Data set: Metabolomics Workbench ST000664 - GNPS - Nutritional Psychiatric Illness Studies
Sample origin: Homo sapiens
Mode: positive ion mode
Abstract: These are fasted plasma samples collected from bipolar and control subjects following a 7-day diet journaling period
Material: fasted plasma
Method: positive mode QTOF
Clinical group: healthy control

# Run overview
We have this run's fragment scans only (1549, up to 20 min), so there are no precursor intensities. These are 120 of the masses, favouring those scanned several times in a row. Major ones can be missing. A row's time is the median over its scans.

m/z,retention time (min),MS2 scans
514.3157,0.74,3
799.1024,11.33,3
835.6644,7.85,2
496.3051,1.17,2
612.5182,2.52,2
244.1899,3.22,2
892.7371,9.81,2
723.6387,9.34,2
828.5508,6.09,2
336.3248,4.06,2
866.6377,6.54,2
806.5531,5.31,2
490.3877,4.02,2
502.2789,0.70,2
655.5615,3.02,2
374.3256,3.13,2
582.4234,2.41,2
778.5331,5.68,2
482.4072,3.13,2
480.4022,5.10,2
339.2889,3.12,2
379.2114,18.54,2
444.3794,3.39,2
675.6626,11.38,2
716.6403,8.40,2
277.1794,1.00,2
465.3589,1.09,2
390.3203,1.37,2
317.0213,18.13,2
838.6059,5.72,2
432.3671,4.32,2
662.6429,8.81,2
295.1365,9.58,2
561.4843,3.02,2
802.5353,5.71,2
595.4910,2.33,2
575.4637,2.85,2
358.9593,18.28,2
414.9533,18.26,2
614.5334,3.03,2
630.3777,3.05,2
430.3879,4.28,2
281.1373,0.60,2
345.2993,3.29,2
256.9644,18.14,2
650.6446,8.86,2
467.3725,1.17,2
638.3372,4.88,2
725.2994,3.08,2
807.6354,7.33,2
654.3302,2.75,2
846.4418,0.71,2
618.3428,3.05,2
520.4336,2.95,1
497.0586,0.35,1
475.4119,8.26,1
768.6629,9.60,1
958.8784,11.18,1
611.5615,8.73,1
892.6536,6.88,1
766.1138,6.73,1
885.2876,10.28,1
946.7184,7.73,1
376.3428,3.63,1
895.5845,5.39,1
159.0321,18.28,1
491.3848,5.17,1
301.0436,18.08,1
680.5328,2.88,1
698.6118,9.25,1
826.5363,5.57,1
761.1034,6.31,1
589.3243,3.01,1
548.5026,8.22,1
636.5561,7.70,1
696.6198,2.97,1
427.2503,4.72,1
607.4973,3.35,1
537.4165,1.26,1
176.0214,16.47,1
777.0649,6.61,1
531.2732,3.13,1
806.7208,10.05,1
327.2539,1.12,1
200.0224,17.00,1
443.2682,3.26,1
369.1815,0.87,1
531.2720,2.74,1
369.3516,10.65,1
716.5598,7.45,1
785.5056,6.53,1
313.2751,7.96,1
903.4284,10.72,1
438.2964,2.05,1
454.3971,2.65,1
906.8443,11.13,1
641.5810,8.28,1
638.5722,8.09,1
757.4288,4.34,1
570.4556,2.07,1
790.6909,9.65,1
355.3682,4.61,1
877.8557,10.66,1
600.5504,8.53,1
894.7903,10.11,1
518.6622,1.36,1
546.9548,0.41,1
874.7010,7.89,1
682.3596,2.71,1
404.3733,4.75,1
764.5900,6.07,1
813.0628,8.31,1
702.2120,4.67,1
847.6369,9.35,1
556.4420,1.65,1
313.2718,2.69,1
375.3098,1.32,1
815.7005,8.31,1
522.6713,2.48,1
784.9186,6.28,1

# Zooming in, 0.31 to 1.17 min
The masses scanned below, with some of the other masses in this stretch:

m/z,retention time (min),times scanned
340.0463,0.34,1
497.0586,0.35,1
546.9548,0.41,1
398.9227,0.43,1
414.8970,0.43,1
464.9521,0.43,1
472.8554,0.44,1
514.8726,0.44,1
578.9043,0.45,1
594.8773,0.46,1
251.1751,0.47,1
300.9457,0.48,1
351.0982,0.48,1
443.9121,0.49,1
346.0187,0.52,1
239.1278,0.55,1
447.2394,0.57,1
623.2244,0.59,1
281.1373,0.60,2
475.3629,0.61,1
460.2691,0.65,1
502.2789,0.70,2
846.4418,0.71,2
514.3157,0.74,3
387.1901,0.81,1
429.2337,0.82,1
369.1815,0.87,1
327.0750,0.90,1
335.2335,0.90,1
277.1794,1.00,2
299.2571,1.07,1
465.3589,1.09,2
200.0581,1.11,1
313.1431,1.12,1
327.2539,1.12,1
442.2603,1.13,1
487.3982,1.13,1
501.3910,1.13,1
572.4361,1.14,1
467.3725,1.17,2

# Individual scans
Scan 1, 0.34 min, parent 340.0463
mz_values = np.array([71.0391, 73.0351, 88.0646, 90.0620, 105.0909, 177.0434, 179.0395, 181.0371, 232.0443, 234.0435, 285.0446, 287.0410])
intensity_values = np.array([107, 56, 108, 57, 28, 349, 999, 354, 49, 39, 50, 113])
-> Tentative formulas, best first: C12H15NNaO7S+, score 0.24. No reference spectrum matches.

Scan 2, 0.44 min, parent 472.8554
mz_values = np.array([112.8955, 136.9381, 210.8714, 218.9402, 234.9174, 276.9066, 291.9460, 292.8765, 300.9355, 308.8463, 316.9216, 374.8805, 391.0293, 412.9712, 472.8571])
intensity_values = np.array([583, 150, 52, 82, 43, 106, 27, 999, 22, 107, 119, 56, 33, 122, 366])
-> Reads as inorganic or metal-containing ion. Confidence 0.80.

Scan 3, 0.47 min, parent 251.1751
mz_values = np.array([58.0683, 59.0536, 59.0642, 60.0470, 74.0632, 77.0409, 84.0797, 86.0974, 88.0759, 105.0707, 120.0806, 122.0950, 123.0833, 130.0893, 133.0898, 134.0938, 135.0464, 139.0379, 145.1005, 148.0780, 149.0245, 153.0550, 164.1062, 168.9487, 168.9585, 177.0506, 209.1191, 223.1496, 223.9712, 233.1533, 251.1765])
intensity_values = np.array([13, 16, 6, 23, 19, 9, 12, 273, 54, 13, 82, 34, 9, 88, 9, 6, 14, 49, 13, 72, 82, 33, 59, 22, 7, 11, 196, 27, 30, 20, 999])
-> Tentatively Lidocaine-N-Oxide, CC[N+]([O-])(CC)CC(=O)Nc1c(C)cccc1C or a related isomer (C14H22N2O2, [M+H]+).

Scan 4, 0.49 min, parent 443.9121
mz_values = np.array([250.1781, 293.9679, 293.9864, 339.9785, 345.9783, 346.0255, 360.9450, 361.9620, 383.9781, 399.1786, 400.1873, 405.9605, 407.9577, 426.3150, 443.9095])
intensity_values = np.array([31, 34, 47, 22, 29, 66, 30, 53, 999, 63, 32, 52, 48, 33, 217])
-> Reads as inorganic or metal-containing ion. Confidence 0.80.

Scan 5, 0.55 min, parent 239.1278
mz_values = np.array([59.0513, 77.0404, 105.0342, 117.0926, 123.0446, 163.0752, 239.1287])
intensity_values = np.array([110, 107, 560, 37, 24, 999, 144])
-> C13H19O4+; most likely C13H18O4 as [M+H]+. No structure assigned. Confidence 0.97. Likely class: Benzene and substituted derivatives.
Assigned peaks:
  105.0342: C7H5O+ loss of C6H14O3
  163.0752: C10H11O2+ loss of C3H8O2
  239.1287: precursor

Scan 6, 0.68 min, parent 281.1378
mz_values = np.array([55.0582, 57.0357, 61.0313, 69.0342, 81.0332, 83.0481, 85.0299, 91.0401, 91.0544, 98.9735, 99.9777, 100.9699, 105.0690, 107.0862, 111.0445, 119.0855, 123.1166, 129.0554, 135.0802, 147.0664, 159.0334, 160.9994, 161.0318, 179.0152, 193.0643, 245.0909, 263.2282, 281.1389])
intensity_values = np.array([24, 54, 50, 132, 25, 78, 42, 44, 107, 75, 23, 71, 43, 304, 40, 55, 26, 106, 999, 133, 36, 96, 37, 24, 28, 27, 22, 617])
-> The ion is C15H21O5+. Confidence 1.00.
Candidates for C15H22O6 [M+H-H2O]+, with the chance of each:
  Cc1ccc(C2OC(CO)C(O)C(C(O)CO)O2)cc1C (27%)
  Cc1ccc(C2OCC(O)C(C(O)C(O)CO)O2)cc1C (9%)
  Cc1ccc(C2OCC(O)C(C(O)C(O)CO)O2)c(C)c1 (7%)
  not listed (57%)
Assigned peaks:
  69.0342: C4H5O+
  91.0401: C3H7O3+ loss of C12H14O2
  91.0544: C7H7+ loss of C8H14O5
  107.0862: C8H11+ loss of C7H10O5
  111.0445: C6H7O2+ loss of C9H14O3
  119.0855: C9H11+ loss of C6H10O5
  129.0554: C6H9O3+ loss of C9H12O2
  135.0802: C9H11O+ loss of C6H10O4
  147.0664: C6H11O4+ loss of C9H10O
  281.1389: precursor

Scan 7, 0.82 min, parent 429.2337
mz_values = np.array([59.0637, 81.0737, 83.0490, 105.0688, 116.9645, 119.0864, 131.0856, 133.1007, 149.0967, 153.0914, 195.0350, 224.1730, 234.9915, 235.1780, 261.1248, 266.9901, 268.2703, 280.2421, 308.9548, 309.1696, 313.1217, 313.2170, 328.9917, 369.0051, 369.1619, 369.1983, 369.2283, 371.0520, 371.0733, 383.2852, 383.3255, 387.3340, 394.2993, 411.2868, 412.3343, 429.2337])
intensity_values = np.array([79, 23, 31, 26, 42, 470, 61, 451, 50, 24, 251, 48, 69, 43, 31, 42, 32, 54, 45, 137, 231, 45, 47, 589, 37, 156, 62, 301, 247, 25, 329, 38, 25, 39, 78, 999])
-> Low-mass fragments fit 131.0856 C10H11+, 119.0864 C9H11+. No formula scored well. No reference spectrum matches.

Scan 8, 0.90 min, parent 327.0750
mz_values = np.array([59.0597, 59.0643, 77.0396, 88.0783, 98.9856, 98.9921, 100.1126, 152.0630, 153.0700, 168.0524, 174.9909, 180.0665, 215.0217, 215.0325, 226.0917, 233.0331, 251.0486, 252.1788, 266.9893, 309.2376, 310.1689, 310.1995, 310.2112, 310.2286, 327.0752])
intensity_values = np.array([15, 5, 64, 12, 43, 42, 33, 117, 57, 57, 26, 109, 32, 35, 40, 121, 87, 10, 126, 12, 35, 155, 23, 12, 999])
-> Low-mass fragments fit 100.1126 C6H14N+, 77.0396 C6H5+, 59.0597 C2H7N2+. No formula scored well. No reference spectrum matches.

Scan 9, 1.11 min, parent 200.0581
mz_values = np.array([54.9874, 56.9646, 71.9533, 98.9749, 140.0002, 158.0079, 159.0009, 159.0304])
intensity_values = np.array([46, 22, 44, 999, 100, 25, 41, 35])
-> Probably not a sample metabolite as such: calcium adduct ion, CaC7H14NO3+. Confidence 0.58.

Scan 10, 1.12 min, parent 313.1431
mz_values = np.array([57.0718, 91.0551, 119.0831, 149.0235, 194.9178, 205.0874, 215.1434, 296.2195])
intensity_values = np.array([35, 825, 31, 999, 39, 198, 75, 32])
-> Likely Benzyl butyl phthalate, CCCCOC(=O)c1ccccc1C(=O)OCc1ccccc1 or a close isomer (C19H20O4, [M+H]+). Confidence 0.81. Likely class: Benzene and substituted derivatives.
Candidates for C19H20O4 [M+H]+, with the chance of each:
  Benzyl butyl phthalate, CCCCOC(=O)c1ccccc1C(=O)OCc1ccccc1 (46%)
  not listed (54%)
Assigned peaks:
  91.0551: C7H7+
  149.0235: C8H5O3+ loss of C11H16O
  205.0874: C12H13O3+ loss of C7H8O
  215.1434: C15H19O+ loss of C4H2O3

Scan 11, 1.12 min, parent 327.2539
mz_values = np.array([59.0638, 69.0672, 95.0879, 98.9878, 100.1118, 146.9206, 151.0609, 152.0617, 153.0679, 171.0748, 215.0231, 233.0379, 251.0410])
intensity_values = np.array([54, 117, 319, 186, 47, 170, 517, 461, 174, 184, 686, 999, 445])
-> Ion formula probably C19H35O4+. This spectrum alone may not be enough to confirm it.

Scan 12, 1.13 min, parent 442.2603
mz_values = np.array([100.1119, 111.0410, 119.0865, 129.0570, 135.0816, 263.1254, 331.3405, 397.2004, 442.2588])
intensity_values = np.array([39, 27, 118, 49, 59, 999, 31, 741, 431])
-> Low-mass fragments fit 135.0816 C9H11O+, 119.0865 C9H11+. No formula scored well. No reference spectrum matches.

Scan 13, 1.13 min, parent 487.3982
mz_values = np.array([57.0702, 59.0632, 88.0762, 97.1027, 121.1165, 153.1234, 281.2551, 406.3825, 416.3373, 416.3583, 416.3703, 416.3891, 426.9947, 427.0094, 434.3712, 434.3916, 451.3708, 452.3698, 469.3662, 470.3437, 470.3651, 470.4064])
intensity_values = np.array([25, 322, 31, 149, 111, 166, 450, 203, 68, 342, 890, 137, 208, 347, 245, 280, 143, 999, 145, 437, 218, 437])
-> Ion formula probably C28H55O6+. This scan alone may not settle the call.

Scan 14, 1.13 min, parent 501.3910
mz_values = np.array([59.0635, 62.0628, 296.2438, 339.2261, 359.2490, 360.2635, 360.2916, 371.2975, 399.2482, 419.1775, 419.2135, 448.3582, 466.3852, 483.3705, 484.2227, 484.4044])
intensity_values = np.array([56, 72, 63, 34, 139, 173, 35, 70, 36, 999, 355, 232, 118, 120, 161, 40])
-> Ion formula probably C32H53O4+. This scan alone may not settle the call.

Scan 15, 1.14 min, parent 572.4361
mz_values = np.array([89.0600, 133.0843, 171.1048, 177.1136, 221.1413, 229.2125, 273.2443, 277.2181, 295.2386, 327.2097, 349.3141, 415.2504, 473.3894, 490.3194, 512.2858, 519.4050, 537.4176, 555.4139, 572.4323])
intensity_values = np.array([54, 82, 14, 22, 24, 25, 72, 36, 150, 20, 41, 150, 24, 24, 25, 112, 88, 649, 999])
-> Losses from the precursor: NH3 to 555.4139. Low-mass fragments fit 89.0600 C4H9O2+. No formula scored well. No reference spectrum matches.

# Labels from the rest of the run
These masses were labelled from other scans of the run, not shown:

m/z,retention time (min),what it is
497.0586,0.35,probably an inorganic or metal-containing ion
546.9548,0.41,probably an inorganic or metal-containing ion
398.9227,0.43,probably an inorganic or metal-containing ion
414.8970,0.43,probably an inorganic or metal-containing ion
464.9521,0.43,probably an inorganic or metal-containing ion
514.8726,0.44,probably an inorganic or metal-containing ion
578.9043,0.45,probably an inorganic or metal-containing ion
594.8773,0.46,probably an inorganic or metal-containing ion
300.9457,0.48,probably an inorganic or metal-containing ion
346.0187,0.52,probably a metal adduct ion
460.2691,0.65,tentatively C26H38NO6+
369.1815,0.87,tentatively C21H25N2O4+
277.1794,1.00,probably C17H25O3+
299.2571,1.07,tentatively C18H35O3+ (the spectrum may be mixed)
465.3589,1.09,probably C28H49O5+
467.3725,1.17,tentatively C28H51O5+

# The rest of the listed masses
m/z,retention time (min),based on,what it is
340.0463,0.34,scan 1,unlabelled
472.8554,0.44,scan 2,probably an inorganic or metal-containing ion
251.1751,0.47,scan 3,"tentatively Lidocaine-N-Oxide or an isomer, C14H22N2O2 [M+H]+"
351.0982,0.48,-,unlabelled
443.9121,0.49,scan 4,probably an inorganic or metal-containing ion
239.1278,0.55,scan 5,probably C13H18O4 [M+H]+
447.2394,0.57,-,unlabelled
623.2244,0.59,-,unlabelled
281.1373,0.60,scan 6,C15H21O5+
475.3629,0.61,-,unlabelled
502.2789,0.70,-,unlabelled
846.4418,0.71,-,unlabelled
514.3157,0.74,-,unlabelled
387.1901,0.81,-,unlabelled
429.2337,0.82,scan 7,unlabelled
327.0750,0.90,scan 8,unlabelled
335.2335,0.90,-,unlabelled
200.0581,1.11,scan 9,probably a calcium adduct ion
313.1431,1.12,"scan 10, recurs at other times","likely Benzyl butyl phthalate or an isomer, C19H20O4 [M+H]+, usually a lab contaminant (perhaps background, or a peak's tail)"
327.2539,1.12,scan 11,tentatively C19H35O4+
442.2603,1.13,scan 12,unlabelled
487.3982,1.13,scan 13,tentatively C28H55O6+
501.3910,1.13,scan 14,tentatively C32H53O4+
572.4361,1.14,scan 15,unlabelled